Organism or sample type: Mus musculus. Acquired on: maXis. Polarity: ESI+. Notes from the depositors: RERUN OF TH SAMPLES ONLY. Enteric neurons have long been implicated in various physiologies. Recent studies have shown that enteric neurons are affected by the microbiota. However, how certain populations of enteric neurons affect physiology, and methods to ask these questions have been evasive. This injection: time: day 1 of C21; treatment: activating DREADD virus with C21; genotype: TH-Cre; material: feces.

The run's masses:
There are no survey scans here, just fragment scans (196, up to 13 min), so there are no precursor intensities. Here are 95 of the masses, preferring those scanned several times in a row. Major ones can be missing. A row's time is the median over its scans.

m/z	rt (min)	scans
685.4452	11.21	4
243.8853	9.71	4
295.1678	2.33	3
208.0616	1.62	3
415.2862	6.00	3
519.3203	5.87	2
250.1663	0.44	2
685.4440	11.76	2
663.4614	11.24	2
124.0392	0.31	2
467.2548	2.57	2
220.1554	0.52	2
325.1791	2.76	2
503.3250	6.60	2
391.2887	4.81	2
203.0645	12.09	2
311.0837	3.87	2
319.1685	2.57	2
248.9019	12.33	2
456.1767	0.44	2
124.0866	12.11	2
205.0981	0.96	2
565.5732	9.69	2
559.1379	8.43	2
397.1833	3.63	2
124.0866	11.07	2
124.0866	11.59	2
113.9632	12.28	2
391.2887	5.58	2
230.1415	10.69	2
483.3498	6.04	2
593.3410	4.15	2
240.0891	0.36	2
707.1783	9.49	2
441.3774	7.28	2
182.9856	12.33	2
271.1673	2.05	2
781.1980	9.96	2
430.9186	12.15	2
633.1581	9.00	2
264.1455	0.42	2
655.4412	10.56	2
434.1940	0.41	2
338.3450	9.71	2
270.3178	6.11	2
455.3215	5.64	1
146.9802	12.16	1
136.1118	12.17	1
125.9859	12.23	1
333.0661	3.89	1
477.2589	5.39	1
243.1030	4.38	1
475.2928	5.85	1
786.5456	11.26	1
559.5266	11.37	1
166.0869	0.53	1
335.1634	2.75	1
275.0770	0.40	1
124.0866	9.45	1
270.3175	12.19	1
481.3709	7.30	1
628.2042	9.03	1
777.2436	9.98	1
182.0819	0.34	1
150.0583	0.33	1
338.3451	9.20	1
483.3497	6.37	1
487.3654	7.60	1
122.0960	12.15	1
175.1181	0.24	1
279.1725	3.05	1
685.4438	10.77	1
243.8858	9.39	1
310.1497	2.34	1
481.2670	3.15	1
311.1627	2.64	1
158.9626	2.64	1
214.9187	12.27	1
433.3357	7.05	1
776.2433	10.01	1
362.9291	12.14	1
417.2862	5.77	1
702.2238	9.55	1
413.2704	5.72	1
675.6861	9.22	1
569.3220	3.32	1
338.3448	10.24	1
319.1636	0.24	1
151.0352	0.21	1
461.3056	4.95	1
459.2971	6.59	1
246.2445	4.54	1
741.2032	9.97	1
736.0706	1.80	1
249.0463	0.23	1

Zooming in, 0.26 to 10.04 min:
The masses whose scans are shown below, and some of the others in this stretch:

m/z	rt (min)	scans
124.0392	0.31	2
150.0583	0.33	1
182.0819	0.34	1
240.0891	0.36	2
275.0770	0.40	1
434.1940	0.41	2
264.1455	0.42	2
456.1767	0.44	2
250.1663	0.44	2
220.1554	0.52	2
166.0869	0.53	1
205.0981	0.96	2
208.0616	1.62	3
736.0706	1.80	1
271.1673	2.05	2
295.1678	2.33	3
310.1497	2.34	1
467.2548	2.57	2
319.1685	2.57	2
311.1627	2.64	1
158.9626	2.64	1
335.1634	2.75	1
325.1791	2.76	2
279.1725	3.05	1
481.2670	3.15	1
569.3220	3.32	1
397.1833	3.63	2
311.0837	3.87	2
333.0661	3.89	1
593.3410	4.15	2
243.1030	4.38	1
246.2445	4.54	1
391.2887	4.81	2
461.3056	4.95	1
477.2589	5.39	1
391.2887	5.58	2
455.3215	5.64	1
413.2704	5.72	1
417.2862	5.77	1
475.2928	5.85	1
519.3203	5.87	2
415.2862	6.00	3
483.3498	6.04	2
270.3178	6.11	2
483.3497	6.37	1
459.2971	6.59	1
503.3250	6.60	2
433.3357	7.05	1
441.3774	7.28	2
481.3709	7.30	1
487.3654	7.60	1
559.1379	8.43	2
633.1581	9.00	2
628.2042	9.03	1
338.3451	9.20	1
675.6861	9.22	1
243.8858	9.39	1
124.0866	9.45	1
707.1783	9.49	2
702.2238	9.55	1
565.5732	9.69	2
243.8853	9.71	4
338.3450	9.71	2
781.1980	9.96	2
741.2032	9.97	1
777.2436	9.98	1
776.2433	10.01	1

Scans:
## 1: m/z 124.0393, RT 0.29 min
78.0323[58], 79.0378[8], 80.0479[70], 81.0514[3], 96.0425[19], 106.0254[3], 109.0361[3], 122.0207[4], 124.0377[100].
[M+H]+ of C6H5NO2, probably nicotinic acid, O=C(O)c1cccnc1. (p = 0.89). Likely class: Pyridines and derivatives.
Peak assignments: 78.0323: C5H4N+ (loss of CH2O2) | 80.0479: C5H6N+ (loss of CO2) | 96.0425: C5H6NO+ (loss of CO) | 124.0377: C6H6NO2+ (precursor)
Possible structures for C6H5NO2 [M+H]+ (probability): nicotinic acid, O=C(O)c1cccnc1 (0.89) | other (0.11)

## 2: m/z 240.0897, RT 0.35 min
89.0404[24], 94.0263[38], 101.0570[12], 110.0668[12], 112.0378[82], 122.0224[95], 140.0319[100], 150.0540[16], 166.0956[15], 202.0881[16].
Ion formula probably C11H14NO5+. This scan alone may not settle the call. (p = 0.83).
Peak assignments: 94.0263: C5H4NO+ | 101.0570: C5H9O2+ | 112.0378: C5H6NO2+ | 122.0224: C6H4NO2+ | 140.0319: C6H6NO3+ | 150.0540: C8H8NO2+ (loss of C3H6O3)

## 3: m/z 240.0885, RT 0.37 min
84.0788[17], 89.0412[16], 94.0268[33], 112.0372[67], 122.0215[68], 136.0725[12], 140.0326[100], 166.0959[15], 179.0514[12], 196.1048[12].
Ion formula probably C11H14NO5+. This scan alone may not settle the call. (p = 0.84).
Peak assignments: 84.0788: C5H10N+ | 94.0268: C5H4NO+ | 112.0372: C5H6NO2+ | 122.0215: C6H4NO2+ | 136.0725: C8H10NO+ | 140.0326: C6H6NO3+

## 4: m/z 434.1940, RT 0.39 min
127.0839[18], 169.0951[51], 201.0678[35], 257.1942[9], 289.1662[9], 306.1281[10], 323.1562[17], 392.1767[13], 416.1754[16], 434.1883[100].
Ion C17H32N5O4S2+, likely [M+H]+ of C17H31N5O4S2; structure open. (p = 0.83). Likely class: Carboxylic acids and derivatives.
Peak assignments: 127.0839: C6H11N2O+ | 169.0951: C8H13N2O2+ | 257.1942: C12H25N4O2+ | 289.1662: C12H25N4O2S+ | 306.1281: C12H24N3O2S2+ | 323.1562: C12H27N4O2S2+ | 392.1767: C15H30N5O3S2+ (loss of C2H2O) | 416.1754: C17H30N5O3S2+ (loss of H2O) | 434.1883: C17H32N5O4S2+ (precursor)

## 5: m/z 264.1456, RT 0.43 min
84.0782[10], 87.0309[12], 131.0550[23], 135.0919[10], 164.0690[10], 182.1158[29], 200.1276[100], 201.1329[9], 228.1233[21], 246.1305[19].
Ion formula probably C11H22NO6+. This scan alone may not settle the call. (p = 0.63).
Peak assignments: 84.0782: C5H10N+ | 164.0690: C9H10NO2+ | 182.1158: C10H16NO2+ | 200.1276: C10H18NO3+ (loss of CH2O2 + H2O) | 246.1305: C11H20NO5+ (loss of H2O)

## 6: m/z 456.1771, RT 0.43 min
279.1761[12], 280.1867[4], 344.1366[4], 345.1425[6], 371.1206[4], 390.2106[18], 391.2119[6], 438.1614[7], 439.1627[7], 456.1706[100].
Appears at about the same time as scan 4, and together they fit one molecule, C17H31N5O4S2, as [M+H]+ there and [M+Na]+ here. So this ion is probably C17H31N5NaO4S2+.
Peak assignments: 390.2106: C17H29N5NaO4+ (loss of H2S2) | 456.1706: C17H31N5NaO4S2+ (precursor)

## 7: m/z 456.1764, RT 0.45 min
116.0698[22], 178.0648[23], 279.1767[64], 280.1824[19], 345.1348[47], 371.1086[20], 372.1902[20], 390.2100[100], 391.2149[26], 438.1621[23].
Appears at about the same time as scan 4, and together they fit one molecule, C17H31N5O4S2, as [M+H]+ there and [M+Na]+ here. So this ion is probably C17H31N5NaO4S2+.
Peak assignments: 116.0698: C5H10NO2+ | 371.1086: C16H23N2O4S2+ | 390.2100: C17H29N5NaO4+ (loss of H2S2)

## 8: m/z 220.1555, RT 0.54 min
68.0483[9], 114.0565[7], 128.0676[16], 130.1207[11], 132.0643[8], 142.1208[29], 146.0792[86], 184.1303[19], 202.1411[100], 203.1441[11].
[M+H]+ of C10H21NO4; best candidate, uncertain: Miglustat, CCCCN1CC(O)C(O)C(O)C1CO. (p = 0.50).
Peak assignments: 68.0483: C4H6N+ | 130.1207: C7H16NO+ (loss of C3H6O3) | 132.0643: C5H10NO3+ (loss of C5H12O) | 142.1208: C8H16NO+ (loss of C2H6O3) | 146.0792: C6H12NO3+ (loss of C4H10O) | 184.1303: C10H18NO2+ (loss of 2 H2O) | 202.1411: C10H20NO3+ (loss of H2O)
Possible structures for C10H21NO4 [M+H]+ (probability): Miglustat, CCCCN1CC(O)C(O)C(O)C1CO (0.50) | CCCCCN1CC(O)C(O)C(O)C1O (in silico) (0.04) | other (0.46)

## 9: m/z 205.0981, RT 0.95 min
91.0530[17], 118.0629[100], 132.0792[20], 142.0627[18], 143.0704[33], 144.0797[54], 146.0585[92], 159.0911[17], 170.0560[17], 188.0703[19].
[M+H]+ of C11H12N2O2, probably Tryptophan, NC(Cc1c[nH]c2ccccc12)C(=O)O. (p = 0.71). Likely class: Indoles and derivatives.
Peak assignments: 91.0530: C7H7+ | 118.0629: C8H8N+ from *c1c[nH]c2ccccc12 | 132.0792: C9H10N+ from *Cc1c[nH]c2ccccc12 | 142.0627: C10H8N+ (loss of CH5NO2) | 144.0797: C10H10N+ (loss of CH3NO2) | 146.0585: C9H8NO+ (loss of C2H5NO) | 159.0911: C10H11N2+ tryptophan immonium | 170.0560: C11H8NO+ (loss of H2O + NH3) | 188.0703: C11H10NO2+ (loss of NH3)
Possible structures for C11H12N2O2 [M+H]+ (probability): Tryptophan, NC(Cc1c[nH]c2ccccc12)C(=O)O (0.71) | other (0.29)

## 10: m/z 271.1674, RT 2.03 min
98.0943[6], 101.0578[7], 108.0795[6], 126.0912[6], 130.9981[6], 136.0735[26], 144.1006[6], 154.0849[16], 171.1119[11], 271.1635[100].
Ion formula probably C13H23N2O4+. This scan alone may not settle the call. (p = 0.85).
Peak assignments: 98.0943: C6H12N+ | 101.0578: C5H9O2+ | 108.0795: C7H10N+ | 126.0912: C7H12NO+ | 136.0735: C8H10NO+ | 144.1006: C7H14NO2+ | 154.0849: C8H12NO2+ | 171.1119: C8H15N2O2+ | 271.1635: C13H23N2O4+ (precursor)

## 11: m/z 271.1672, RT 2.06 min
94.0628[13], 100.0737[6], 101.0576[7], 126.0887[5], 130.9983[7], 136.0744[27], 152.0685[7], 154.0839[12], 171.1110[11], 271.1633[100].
Ion formula probably C13H23N2O4+. This scan alone may not settle the call. (p = 0.84).
Peak assignments: 94.0628: C6H8N+ | 100.0737: C5H10NO+ | 101.0576: C5H9O2+ | 126.0887: C7H12NO+ | 136.0744: C8H10NO+ | 152.0685: C8H10NO2+ | 154.0839: C8H12NO2+ | 171.1110: C8H15N2O2+ | 271.1633: C13H23N2O4+ (precursor)

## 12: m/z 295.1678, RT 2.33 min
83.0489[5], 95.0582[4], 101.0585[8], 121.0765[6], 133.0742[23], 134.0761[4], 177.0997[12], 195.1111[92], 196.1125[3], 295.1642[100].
Ion formula probably C15H23N2O4+. (p = 0.61).
Peak assignments: 83.0489: C5H7O+ | 95.0582: C5H7N2+ | 101.0585: C5H9O2+ | 133.0742: C8H9N2+ | 177.0997: C10H13N2O+ | 195.1111: C10H15N2O2+ | 295.1642: C15H23N2O4+ (precursor)

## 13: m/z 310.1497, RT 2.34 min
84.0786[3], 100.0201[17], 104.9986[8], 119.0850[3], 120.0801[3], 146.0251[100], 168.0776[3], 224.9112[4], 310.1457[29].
Ion formula probably C16H24NO3S+. (p = 0.56).
Peak assignments: 100.0201: C4H6NS+ | 104.9986: C3H5O2S+ | 146.0251: C5H8NO2S+ | 310.1457: C16H24NO3S+ (precursor)
Possible structures for C16H23NO3S [M+H]+ (probability): CCC(C)(C)c1ccc(OCC2NC(C(=O)O)CS2)cc1 (0.10) | Cc1ccc(C(C)(C)C)c(OCC2NC(C(=O)O)CS2)c1 (0.08) | other (0.82)

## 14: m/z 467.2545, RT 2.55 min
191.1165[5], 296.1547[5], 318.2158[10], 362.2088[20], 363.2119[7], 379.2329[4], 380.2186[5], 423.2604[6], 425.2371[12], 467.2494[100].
Ion C22H35N4O7+, likely [M+H]+ of C22H34N4O7; structure open. (p = 0.76). Likely class: Carboxylic acids and derivatives. This scan alone may not settle the call.
Peak assignments: 191.1165: C11H15N2O+ | 296.1547: C14H22N3O4+ | 318.2158: C18H28N3O2+ | 362.2088: C17H32NO7+ | 379.2329: C19H31N4O4+ (loss of C3H4O3) | 425.2371: C20H33N4O6+ (loss of C2H2O) | 467.2494: C22H35N4O7+ (precursor)
Possible structures for C22H34N4O7 [M+H]+ (probability): CC(=O)NC(CCCCN=c1ccn(CCCCC(NC(C)=O)C(=O)O)c(C)c1O)C(=O)O (0.22) | other (0.78)

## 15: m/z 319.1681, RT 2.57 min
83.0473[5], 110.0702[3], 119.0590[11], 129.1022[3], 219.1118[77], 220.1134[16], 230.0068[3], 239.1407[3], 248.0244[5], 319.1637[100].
Ion formula probably C17H23N2O4+. This scan alone may not settle the call. (p = 0.71).
Peak assignments: 83.0473: C5H7O+ | 119.0590: C7H7N2+ | 219.1118: C12H15N2O2+ | 319.1637: C17H23N2O4+ (precursor)

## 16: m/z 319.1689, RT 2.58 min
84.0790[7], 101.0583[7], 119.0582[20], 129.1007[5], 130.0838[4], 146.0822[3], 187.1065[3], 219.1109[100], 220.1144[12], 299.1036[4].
Ion formula probably C17H23N2O4+. This scan alone may not settle the call. (p = 0.72).
Peak assignments: 84.0790: C5H10N+ | 101.0583: C5H9O2+ | 119.0582: C7H7N2+ | 129.1007: C6H13N2O+ | 130.0838: C6H12NO2+ | 219.1109: C12H15N2O2+

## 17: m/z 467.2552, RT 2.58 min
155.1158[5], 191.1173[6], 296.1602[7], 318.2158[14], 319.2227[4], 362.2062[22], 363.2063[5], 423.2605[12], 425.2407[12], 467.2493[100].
Ion formula probably C22H35N4O7+. This scan alone may not settle the call. (p = 0.71).
Peak assignments: 155.1158: C8H15N2O+ | 191.1173: C11H15N2O+ | 318.2158: C18H28N3O2+ | 319.2227: C20H31O3+ | 362.2062: C19H28N3O4+ | 363.2063: C16H31N2O7+ | 467.2493: C22H35N4O7+ (precursor)
Possible structures for C22H34N4O7 [M+H]+ (probability): CC(=O)NC(CCCCN=c1ccn(CCCCC(NC(C)=O)C(=O)O)c(C)c1O)C(=O)O (0.19) | other (0.81)

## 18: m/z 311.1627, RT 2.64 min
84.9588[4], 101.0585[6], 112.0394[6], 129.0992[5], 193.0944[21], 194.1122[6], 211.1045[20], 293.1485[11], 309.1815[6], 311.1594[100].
Ion formula probably C15H23N2O5+. (p = 0.59).
Peak assignments: 101.0585: C5H9O2+ | 112.0394: C5H6NO2+ | 129.0992: C6H13N2O+ | 193.0944: C10H13N2O2+ | 211.1045: C10H15N2O3+ | 293.1485: C15H21N2O4+ (loss of H2O) | 311.1594: C15H23N2O5+ (precursor)

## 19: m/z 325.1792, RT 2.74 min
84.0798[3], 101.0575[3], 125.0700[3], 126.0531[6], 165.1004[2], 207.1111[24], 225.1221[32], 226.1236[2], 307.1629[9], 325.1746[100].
Ion C16H25N2O5+, likely [M+H]+ of C16H24N2O5; structure open. This scan alone may not settle the call. (p = 0.71).
Peak assignments: 84.0798: C5H10N+ | 101.0575: C5H9O2+ | 125.0700: C6H9N2O+ | 126.0531: C6H8NO2+ | 165.1004: C9H13N2O+ | 207.1111: C11H15N2O2+ | 225.1221: C11H17N2O3+ | 307.1629: C16H23N2O4+ (loss of H2O) | 325.1746: C16H25N2O5+ (precursor)

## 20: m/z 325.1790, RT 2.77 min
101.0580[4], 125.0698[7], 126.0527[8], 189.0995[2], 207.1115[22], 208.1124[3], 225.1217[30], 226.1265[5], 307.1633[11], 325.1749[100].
Ion C16H25N2O5+, likely [M+H]+ of C16H24N2O5; structure open. This scan alone may not settle the call. (p = 0.70).
Peak assignments: 101.0580: C5H9O2+ | 125.0698: C6H9N2O+ | 126.0527: C6H8NO2+ | 189.0995: C11H13N2O+ | 207.1115: C11H15N2O2+ | 225.1217: C11H17N2O3+ | 307.1633: C16H23N2O4+ (loss of H2O) | 325.1749: C16H25N2O5+ (precursor)

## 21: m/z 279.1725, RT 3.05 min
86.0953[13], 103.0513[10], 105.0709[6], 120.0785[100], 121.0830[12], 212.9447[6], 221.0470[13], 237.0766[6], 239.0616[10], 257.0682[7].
[M+H]+ of C15H22N2O3; a weak lead is 2-[[(2S)-2-amino-3-phenylpropanoyl]amino]hexanoic acid, CCCCC(NC(=O)C(N)Cc1ccccc1)C(=O)O or something close to it. (p = 0.51). Likely class: Carboxylic acids and derivatives. This scan alone may not settle the call.
Peak assignments: 86.0953: C5H12N+ | 103.0513: C8H7+ | 120.0785: C8H10N+

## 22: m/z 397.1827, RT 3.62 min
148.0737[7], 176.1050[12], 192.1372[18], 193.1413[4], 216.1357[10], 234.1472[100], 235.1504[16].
Ion formula probably C19H29N2O5S+. (p = 0.56).
Peak assignments: 148.0737: C9H10NO+ | 176.1050: C11H14NO+ | 216.1357: C14H18NO+

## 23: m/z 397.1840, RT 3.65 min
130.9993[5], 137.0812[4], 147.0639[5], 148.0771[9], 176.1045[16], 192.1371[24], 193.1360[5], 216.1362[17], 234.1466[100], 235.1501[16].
Ion formula probably C19H29N2O5S+. (p = 0.56).
Peak assignments: 147.0639: C6H11O4+ | 148.0771: C6H14NOS+ | 176.1045: C11H14NO+ | 193.1360: C8H21N2OS+ | 216.1362: C14H18NO+

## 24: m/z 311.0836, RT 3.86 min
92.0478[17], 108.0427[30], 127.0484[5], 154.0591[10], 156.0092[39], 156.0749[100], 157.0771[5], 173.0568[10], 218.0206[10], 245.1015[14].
[M+H]+ of C12H14N4O4S, probably Sulfadimethoxine, COc1cc(NS(=O)(=O)c2ccc(N)cc2)nc(OC)n1. (p = 0.79). Likely class: Benzene and substituted derivatives.
Peak assignments: 92.0478: C6H6N+ from *c1ccc(N)cc1 | 108.0427: C6H6NO+ | 127.0484: C5H7N2O2+ | 154.0591: C6H8N3O2+ from *Nc1cc(OC)nc(OC)n1 | 156.0092: C6H6NO2S+ from *S(=O)(=O)c1ccc(N)cc1 | 156.0749: C6H10N3O2+ from *Nc1cc(OC)nc(OC)n1 | 218.0206: C6H8N3O4S+ from *S(=O)(=O)Nc1cc(OC)nc(OC)n1 | 245.1015: C12H13N4O2+ (loss of H2O2S)
Possible structures for C12H14N4O4S [M+H]+ (probability): Sulfadimethoxine, COc1cc(NS(=O)(=O)c2ccc(N)cc2)nc(OC)n1 (0.79) | sulphamoprine, COc1cc(OC)nc(NS(=O)(=O)c2ccc(N)cc2)n1 (0.09) | Sulfadoxine, COc1ncnc(NS(=O)(=O)c2ccc(N)cc2)c1OC (0.05) | other (0.07)

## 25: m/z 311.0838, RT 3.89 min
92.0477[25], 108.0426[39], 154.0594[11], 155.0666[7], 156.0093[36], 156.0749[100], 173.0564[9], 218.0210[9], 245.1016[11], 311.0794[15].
[M+H]+ of C12H14N4O4S, probably Sulfadimethoxine, COc1cc(NS(=O)(=O)c2ccc(N)cc2)nc(OC)n1. (p = 0.79). Likely class: Benzene and substituted derivatives.
Peak assignments: 92.0477: C6H6N+ from *c1ccc(N)cc1 | 108.0426: C6H6NO+ | 154.0594: C6H8N3O2+ from *Nc1cc(OC)nc(OC)n1 | 156.0093: C6H6NO2S+ from *S(=O)(=O)c1ccc(N)cc1 | 156.0749: C6H10N3O2+ from *Nc1cc(OC)nc(OC)n1 | 218.0210: C6H8N3O4S+ from *S(=O)(=O)Nc1cc(OC)nc(OC)n1 | 245.1016: C12H13N4O2+ (loss of H2O2S) | 311.0794: C12H15N4O4S+ (precursor)
Possible structures for C12H14N4O4S [M+H]+ (probability): Sulfadimethoxine, COc1cc(NS(=O)(=O)c2ccc(N)cc2)nc(OC)n1 (0.79) | sulphamoprine, COc1cc(OC)nc(NS(=O)(=O)c2ccc(N)cc2)n1 (0.09) | Sulfadoxine, COc1ncnc(NS(=O)(=O)c2ccc(N)cc2)c1OC (0.05) | other (0.07)

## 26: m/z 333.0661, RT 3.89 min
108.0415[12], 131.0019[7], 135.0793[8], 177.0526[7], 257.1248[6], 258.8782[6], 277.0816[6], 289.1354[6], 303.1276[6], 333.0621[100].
Comes out with scan 24, and together they fit one molecule, C12H14N4O4S, as [M+H]+ there and [M+Na]+ here. So this ion is probably C12H14N4NaO4S+.

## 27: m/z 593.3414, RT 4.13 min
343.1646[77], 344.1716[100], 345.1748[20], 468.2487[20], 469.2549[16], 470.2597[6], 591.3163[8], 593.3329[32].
Ion C33H45N4O6+, likely [M+H]+ of C33H44N4O6; structure open. (p = 0.88). Likely class: Tetrapyrroles and derivatives.
Peak assignments: 344.1716: C22H22N3O+ | 469.2549: C28H37O6+ | 593.3329: C33H45N4O6+ (precursor)
Possible structures for C33H44N4O6 [M+H]+ (probability): CCC1=C(C)C(=O)NC1CC1=NC(=Cc2[nH]c(CC3NC(=O)C(CC)C3C)c(C)c2CCC(=O)O)C(CCC(=O)O)=C1C (in silico) (0.12) | CCC=C(C)C(Cc1[nH]c(C=C2N=C(CC3NC(=O)C(C)=C3CC)C(C)=C2CCC(=O)O)c(CCC(=O)O)c1C)NC=O (0.04) | other (0.84)

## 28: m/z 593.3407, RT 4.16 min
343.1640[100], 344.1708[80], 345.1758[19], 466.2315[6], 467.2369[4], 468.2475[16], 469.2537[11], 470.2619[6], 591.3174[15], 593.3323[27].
Ion C33H45N4O6+, likely [M+H]+ of C33H44N4O6; structure open. (p = 0.88). Likely class: Tetrapyrroles and derivatives.
Peak assignments: 344.1708: C22H22N3O+ | 467.2369: C28H35O6+ | 469.2537: C28H37O6+ | 593.3323: C33H45N4O6+ (precursor)
Possible structures for C33H44N4O6 [M+H]+ (probability): CCC1=C(C)C(=O)NC1CC1=NC(=Cc2[nH]c(CC3NC(=O)C(CC)C3C)c(C)c2CCC(=O)O)C(CCC(=O)O)=C1C (in silico) (0.12) | CCC=C(C)C(Cc1[nH]c(C=C2N=C(CC3NC(=O)C(C)=C3CC)C(C)=C2CCC(=O)O)c(CCC(=O)O)c1C)NC=O (0.04) | other (0.84)

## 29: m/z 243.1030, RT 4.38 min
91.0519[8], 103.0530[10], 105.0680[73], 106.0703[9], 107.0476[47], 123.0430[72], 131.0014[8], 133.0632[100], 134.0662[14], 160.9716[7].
[M+H]+ of C15H14O3, probably Equol, Oc1ccc(C2COc3cc(O)ccc3C2)cc1. (p = 0.88). Likely class: Isoflavonoids.
Peak assignments: 91.0519: C7H7+ benzyl/tropylium | 103.0530: C8H7+ | 105.0680: C8H9+ | 107.0476: C7H7O+ hydroxybenzyl | 123.0430: C7H7O2+ | 133.0632: C9H9O+
Possible structures for C15H14O3 [M+H]+ (probability): Equol, Oc1ccc(C2COc3cc(O)ccc3C2)cc1 (0.88) | other (0.12)

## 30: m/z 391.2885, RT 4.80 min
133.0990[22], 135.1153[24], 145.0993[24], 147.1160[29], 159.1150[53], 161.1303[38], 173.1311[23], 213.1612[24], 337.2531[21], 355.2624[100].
Ion C24H39O4+, likely [M+H]+ of C24H38O4; structure open. (p = 0.81).
Peak assignments: 133.0990: C10H13+ | 135.1153: C10H15+ | 145.0993: C11H13+ | 147.1160: C11H15+ | 159.1150: C12H15+ | 161.1303: C12H17+ | 173.1311: C13H17+ | 213.1612: C16H21+ | 355.2624: C24H35O2+ (loss of 2 H2O)
Possible structures (probability): CC(CCC(=O)O)C1CCC2C3CC(=O)C4CC(O)CCC4(C)C3CCC12C as [M+H]+ (0.16) | 3beta,7beta-Dihydroxychol-5-en-24-oic Acid, CC(CCC(=O)O)C1CCC2C3C(O)C=C4CC(O)CCC4(C)C3CCC12C as [M+H]+ (0.06) | Muricholic acid, CC(CCC(=O)O)C1CCC2C3C(O)C(O)C4CC(O)CCC4(C)C3CCC12C as [M+H-H2O]+ (0.04) | 12alpha-hydroxy-3-oxo-5beta-cholan-24-oate, CC(CCC(=O)O)C1CCC2C3CCC4CC(=O)CCC4(C)C3CC(O)C12C as [M+H]+ (0.04) | other (0.70)

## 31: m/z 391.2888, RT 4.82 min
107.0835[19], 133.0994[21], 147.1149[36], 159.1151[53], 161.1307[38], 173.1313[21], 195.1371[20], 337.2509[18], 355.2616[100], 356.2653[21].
Ion C24H39O4+, likely [M+H]+ of C24H38O4; structure open. (p = 0.81).
Peak assignments: 107.0835: C8H11+ | 133.0994: C10H13+ | 147.1149: C11H15+ | 159.1151: C12H15+ | 161.1307: C12H17+ | 173.1313: C13H17+ | 195.1371: C12H19O2+ | 337.2509: C24H33O+ (loss of 3 H2O) | 355.2616: C24H35O2+ (loss of 2 H2O)
Possible structures (probability): CC(CCC(=O)O)C1CCC2C3CC(=O)C4CC(O)CCC4(C)C3CCC12C as [M+H]+ (0.16) | 3beta,7beta-Dihydroxychol-5-en-24-oic Acid, CC(CCC(=O)O)C1CCC2C3C(O)C=C4CC(O)CCC4(C)C3CCC12C as [M+H]+ (0.06) | Muricholic acid, CC(CCC(=O)O)C1CCC2C3C(O)C(O)C4CC(O)CCC4(C)C3CCC12C as [M+H-H2O]+ (0.04) | 12alpha-hydroxy-3-oxo-5beta-cholan-24-oate, CC(CCC(=O)O)C1CCC2C3CCC4CC(=O)CCC4(C)C3CC(O)C12C as [M+H]+ (0.04) | other (0.70)

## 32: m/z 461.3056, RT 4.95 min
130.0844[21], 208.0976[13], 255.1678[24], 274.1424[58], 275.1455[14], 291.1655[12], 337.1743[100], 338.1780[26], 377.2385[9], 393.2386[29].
Ion C26H41N2O5+, likely [M+H]+ of C26H40N2O5; structure open. (p = 0.81).
Peak assignments: 130.0844: C6H12NO2+ | 255.1678: C13H23N2O3+ | 274.1424: C16H20NO3+ | 291.1655: C16H23N2O3+ | 337.1743: C17H25N2O5+

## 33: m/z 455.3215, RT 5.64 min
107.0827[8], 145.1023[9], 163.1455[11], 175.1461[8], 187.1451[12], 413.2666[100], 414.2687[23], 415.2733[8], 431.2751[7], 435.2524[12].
Ion formula probably C29H43O4+. This scan alone may not settle the call. (p = 0.70).
Peak assignments: 107.0827: C8H11+ | 163.1455: C12H19+ | 175.1461: C13H19+ | 187.1451: C14H19+ | 413.2666: C26H37O4+ (loss of C3H6)

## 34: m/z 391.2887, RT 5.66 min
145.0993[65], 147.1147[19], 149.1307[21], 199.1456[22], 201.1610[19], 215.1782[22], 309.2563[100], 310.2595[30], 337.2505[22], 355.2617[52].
[M+H]+ of C24H38O4; best candidate, uncertain: 12-Ketolithocholic acid, CC(CCC(=O)O)C1CCC2C3CCC4CC(O)CCC4(C)C3CC(=O)C12C. (p = 0.57). Likely class: Steroids and steroid derivatives.
Peak assignments: 145.0993: C11H13+ | 147.1147: C11H15+ | 149.1307: C11H17+ | 199.1456: C15H19+ | 201.1610: C15H21+ | 215.1782: C16H23+ | 309.2563: C23H33+ | 337.2505: C24H33O+ (loss of 3 H2O) | 355.2617: C24H35O2+ (loss of 2 H2O)
Possible structures for C24H38O4 [M+H]+ (probability): 12-Ketolithocholic acid, CC(CCC(=O)O)C1CCC2C3CCC4CC(O)CCC4(C)C3CC(=O)C12C (0.57) | CC(CCC(=O)O)C1CCC2C3CCC4CCCCC4(C)C3C(=O)C(O)C12C (0.07) | 3beta-Hydroxy-11-oxo-5beta-cholan-24-oic Acid, CC(CCC(=O)O)C1CCC2C3CCC4CC(O)CCC4(C)C3C(=O)CC12C (0.04) | 3a,7k-chenodeoxy-cholic-acid, CC(CCC(=O)O)C1CCC2C3C(=O)CC4CC(O)CCC4(C)C3CCC12C (0.04) | 7beta-Hydroxy-12-oxo-5beta-cholan-24-oic Acid, CC(CCC(=O)O)C1CCC2C3C(O)CC4CCCCC4(C)C3CC(=O)C12C (0.04) | other (0.24)

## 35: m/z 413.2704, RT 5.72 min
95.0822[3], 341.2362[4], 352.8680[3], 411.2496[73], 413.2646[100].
Ion formula probably C24H38NaO4+. This scan alone may not settle the call.

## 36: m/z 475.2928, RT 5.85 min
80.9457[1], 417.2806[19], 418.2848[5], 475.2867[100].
[M+Na]+ of C22H44O9; best candidate, uncertain: CCCCCCCCOCCOCCOCCOCCOCCOCCOCC(=O)O. This scan alone may not settle the call. (p = 0.56).
Possible structures for C22H44O9 [M+Na]+ (probability): CCCCCCCCOCCOCCOCCOCCOCCOCCOCC(=O)O (0.56) | other (0.44)

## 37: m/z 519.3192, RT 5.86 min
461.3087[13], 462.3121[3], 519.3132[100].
[M+Na]+ of C24H48O10; best candidate, uncertain: CCCCCCCCOCCOCCOCCOCCOCCOCCOCCOCC(=O)O. (p = 0.60). Likely class: Carboxylic acids and derivatives.
Peak assignments: 461.3087: C24H45O8+ | 519.3132: C24H48NaO10+ (precursor)
Possible structures for C24H48O10 [M+Na]+ (probability): CCCCCCCCOCCOCCOCCOCCOCCOCCOCCOCC(=O)O (0.60) | other (0.40)

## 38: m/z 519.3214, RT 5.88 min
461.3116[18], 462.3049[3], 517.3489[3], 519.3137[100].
Ion C24H48NaO10+, likely [M+Na]+ of C24H48O10; structure open.

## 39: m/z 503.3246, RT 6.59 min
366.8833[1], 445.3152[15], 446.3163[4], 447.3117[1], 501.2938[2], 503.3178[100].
Ion C24H48NaO9+, likely [M+Na]+ of C24H48O9; structure open. (p = 0.80).
Peak assignments: 445.3152: C24H45O7+ | 503.3178: C24H48NaO9+ (precursor)
Possible structures for C24H48O9 [M+Na]+ (probability): CCCCCCCCCCOCCOCCOCCOCCOCCOCCOCC(=O)O (0.46) | other (0.54)

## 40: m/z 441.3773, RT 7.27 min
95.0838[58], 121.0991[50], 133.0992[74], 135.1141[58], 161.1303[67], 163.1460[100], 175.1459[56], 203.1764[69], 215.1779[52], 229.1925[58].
[M+H]+ of C30H48O2, probably Soyaspongenol C, CC1(C)C=CC2(C)CCC3(C)C(=CCC4C5(C)CCC(O)C(C)(CO)C5CCC43C)C2C1. (p = 0.72). Likely class: Prenol lipids. This scan alone may not settle the call.
Peak assignments: 95.0838: C7H11+ | 121.0991: C9H13+ | 133.0992: C10H13+ | 135.1141: C10H15+ | 161.1303: C12H17+ | 163.1460: C12H19+ | 175.1459: C13H19+ | 203.1764: C15H23+ | 215.1779: C16H23+ | 229.1925: C17H25+
Possible structures for C30H48O2 [M+H]+ (probability): Soyaspongenol C, CC1(C)C=CC2(C)CCC3(C)C(=CCC4C5(C)CCC(O)C(C)(CO)C5CCC43C)C2C1 (0.72) | allobetulone, CC1(C)CCC23CCC4(C)C(CCC5C6(C)CCC(=O)C(C)(C)C6CCC54C)C2C1OC3 (0.05) | betulone, C=C(C)C1CCC2(CO)CCC3(C)C(CCC4C5(C)CCC(=O)C(C)(C)C5CCC43C)C12 (0.04) | other (0.19)

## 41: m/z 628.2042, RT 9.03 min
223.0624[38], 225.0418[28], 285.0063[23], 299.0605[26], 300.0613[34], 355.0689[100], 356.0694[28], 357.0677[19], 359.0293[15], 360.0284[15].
Reads as siloxane background ion. (p = 0.95)

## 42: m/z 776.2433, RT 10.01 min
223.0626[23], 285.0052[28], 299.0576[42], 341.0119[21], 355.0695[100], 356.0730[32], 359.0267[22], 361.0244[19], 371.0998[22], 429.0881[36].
Reads as siloxane background ion. (p = 0.95)

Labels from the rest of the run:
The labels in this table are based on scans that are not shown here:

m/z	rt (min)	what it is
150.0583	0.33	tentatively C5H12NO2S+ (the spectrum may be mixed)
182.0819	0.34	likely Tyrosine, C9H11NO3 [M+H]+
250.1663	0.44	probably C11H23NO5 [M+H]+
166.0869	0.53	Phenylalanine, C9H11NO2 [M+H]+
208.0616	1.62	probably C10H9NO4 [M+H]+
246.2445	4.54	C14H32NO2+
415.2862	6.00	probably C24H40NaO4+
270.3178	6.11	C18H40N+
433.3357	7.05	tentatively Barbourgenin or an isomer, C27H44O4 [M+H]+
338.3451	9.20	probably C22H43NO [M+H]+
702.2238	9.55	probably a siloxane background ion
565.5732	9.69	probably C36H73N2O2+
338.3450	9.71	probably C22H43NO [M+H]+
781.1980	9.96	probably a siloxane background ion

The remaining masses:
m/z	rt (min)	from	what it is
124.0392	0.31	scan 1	likely nicotinic acid, C6H5NO2 [M+H]+
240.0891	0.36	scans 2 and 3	tentatively C11H14NO5+
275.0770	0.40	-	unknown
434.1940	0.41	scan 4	probably C17H31N5O4S2 [M+H]+
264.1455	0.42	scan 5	tentatively C11H22NO6+
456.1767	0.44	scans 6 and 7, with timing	probably [M+Na]+ of the molecule that gives 434.1940 (C17H31N5O4S2)
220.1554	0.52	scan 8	tentatively Miglustat, C10H21NO4 [M+H]+
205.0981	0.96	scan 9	likely Tryptophan, C11H12N2O2 [M+H]+
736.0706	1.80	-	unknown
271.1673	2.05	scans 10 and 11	tentatively C13H23N2O4+
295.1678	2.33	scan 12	tentatively C15H23N2O4+
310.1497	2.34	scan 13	tentatively C16H24NO3S+
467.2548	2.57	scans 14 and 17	probably C22H34N4O7 [M+H]+
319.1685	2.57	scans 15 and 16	tentatively C17H23N2O4+
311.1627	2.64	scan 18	tentatively C15H23N2O5+
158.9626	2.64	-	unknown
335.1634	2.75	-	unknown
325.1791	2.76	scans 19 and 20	probably C16H24N2O5 [M+H]+
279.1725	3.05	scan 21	tentatively 2-[[(2S)-2-amino-3-phenylpropanoyl]amino]hexanoic acid or an isomer, C15H22N2O3 [M+H]+
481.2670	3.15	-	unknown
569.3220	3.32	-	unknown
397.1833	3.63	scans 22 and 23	tentatively C19H29N2O5S+
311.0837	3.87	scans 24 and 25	likely Sulfadimethoxine, C12H14N4O4S [M+H]+, often an added standard
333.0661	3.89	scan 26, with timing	probably [M+Na]+ of the molecule that gives 311.0837 (likely Sulfadimethoxine), often an added standard
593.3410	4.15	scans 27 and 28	probably C33H44N4O6 [M+H]+
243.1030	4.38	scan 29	likely Equol, C15H14O3 [M+H]+
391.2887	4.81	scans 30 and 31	probably C24H38O4 [M+H]+
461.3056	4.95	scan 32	probably C26H40N2O5 [M+H]+
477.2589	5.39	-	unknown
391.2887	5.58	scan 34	tentatively 12-Ketolithocholic acid, C24H38O4 [M+H]+
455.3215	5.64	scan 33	tentatively C29H43O4+
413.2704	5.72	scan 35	tentatively C24H38NaO4+
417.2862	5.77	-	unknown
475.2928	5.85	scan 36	tentatively CCCCCCCCOCCOCCOCCOCCOCCOCCOCC(=O)O, C22H44O9 [M+Na]+, usually a lab contaminant
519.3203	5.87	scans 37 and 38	tentatively CCCCCCCCOCCOCCOCCOCCOCCOCCOCCOCC(=O)O, C24H48O10 [M+Na]+, usually a lab contaminant
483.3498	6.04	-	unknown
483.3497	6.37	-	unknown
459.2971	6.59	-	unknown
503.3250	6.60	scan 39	probably C24H48O9 [M+Na]+
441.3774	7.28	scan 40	likely Soyaspongenol C, C30H48O2 [M+H]+
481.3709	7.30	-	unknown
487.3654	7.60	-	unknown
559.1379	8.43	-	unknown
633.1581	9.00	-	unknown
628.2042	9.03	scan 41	probably a siloxane background ion
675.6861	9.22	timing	probably [2M+H]+ of the molecule that gives 338.3451 (C22H43NO)
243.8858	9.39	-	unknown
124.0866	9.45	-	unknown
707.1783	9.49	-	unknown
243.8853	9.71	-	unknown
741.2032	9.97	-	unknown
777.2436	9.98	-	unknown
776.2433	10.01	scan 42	probably a siloxane background ion

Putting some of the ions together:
- At 0.41 min, 2 masses probably come from one molecule, C17H31N5O4S2: 434.1940 [M+H]+ and 456.1767 [M+Na]+.
- At 3.87 min, 2 masses probably come from one molecule, likely Sulfadimethoxine (C12H14N4O4S), often an added standard: 311.0837 [M+H]+ and 333.0661 [M+Na]+.
- At 9.20 min, 2 masses probably come from one molecule, C22H43NO: 338.3451 [M+H]+ and 675.6861 [2M+H]+.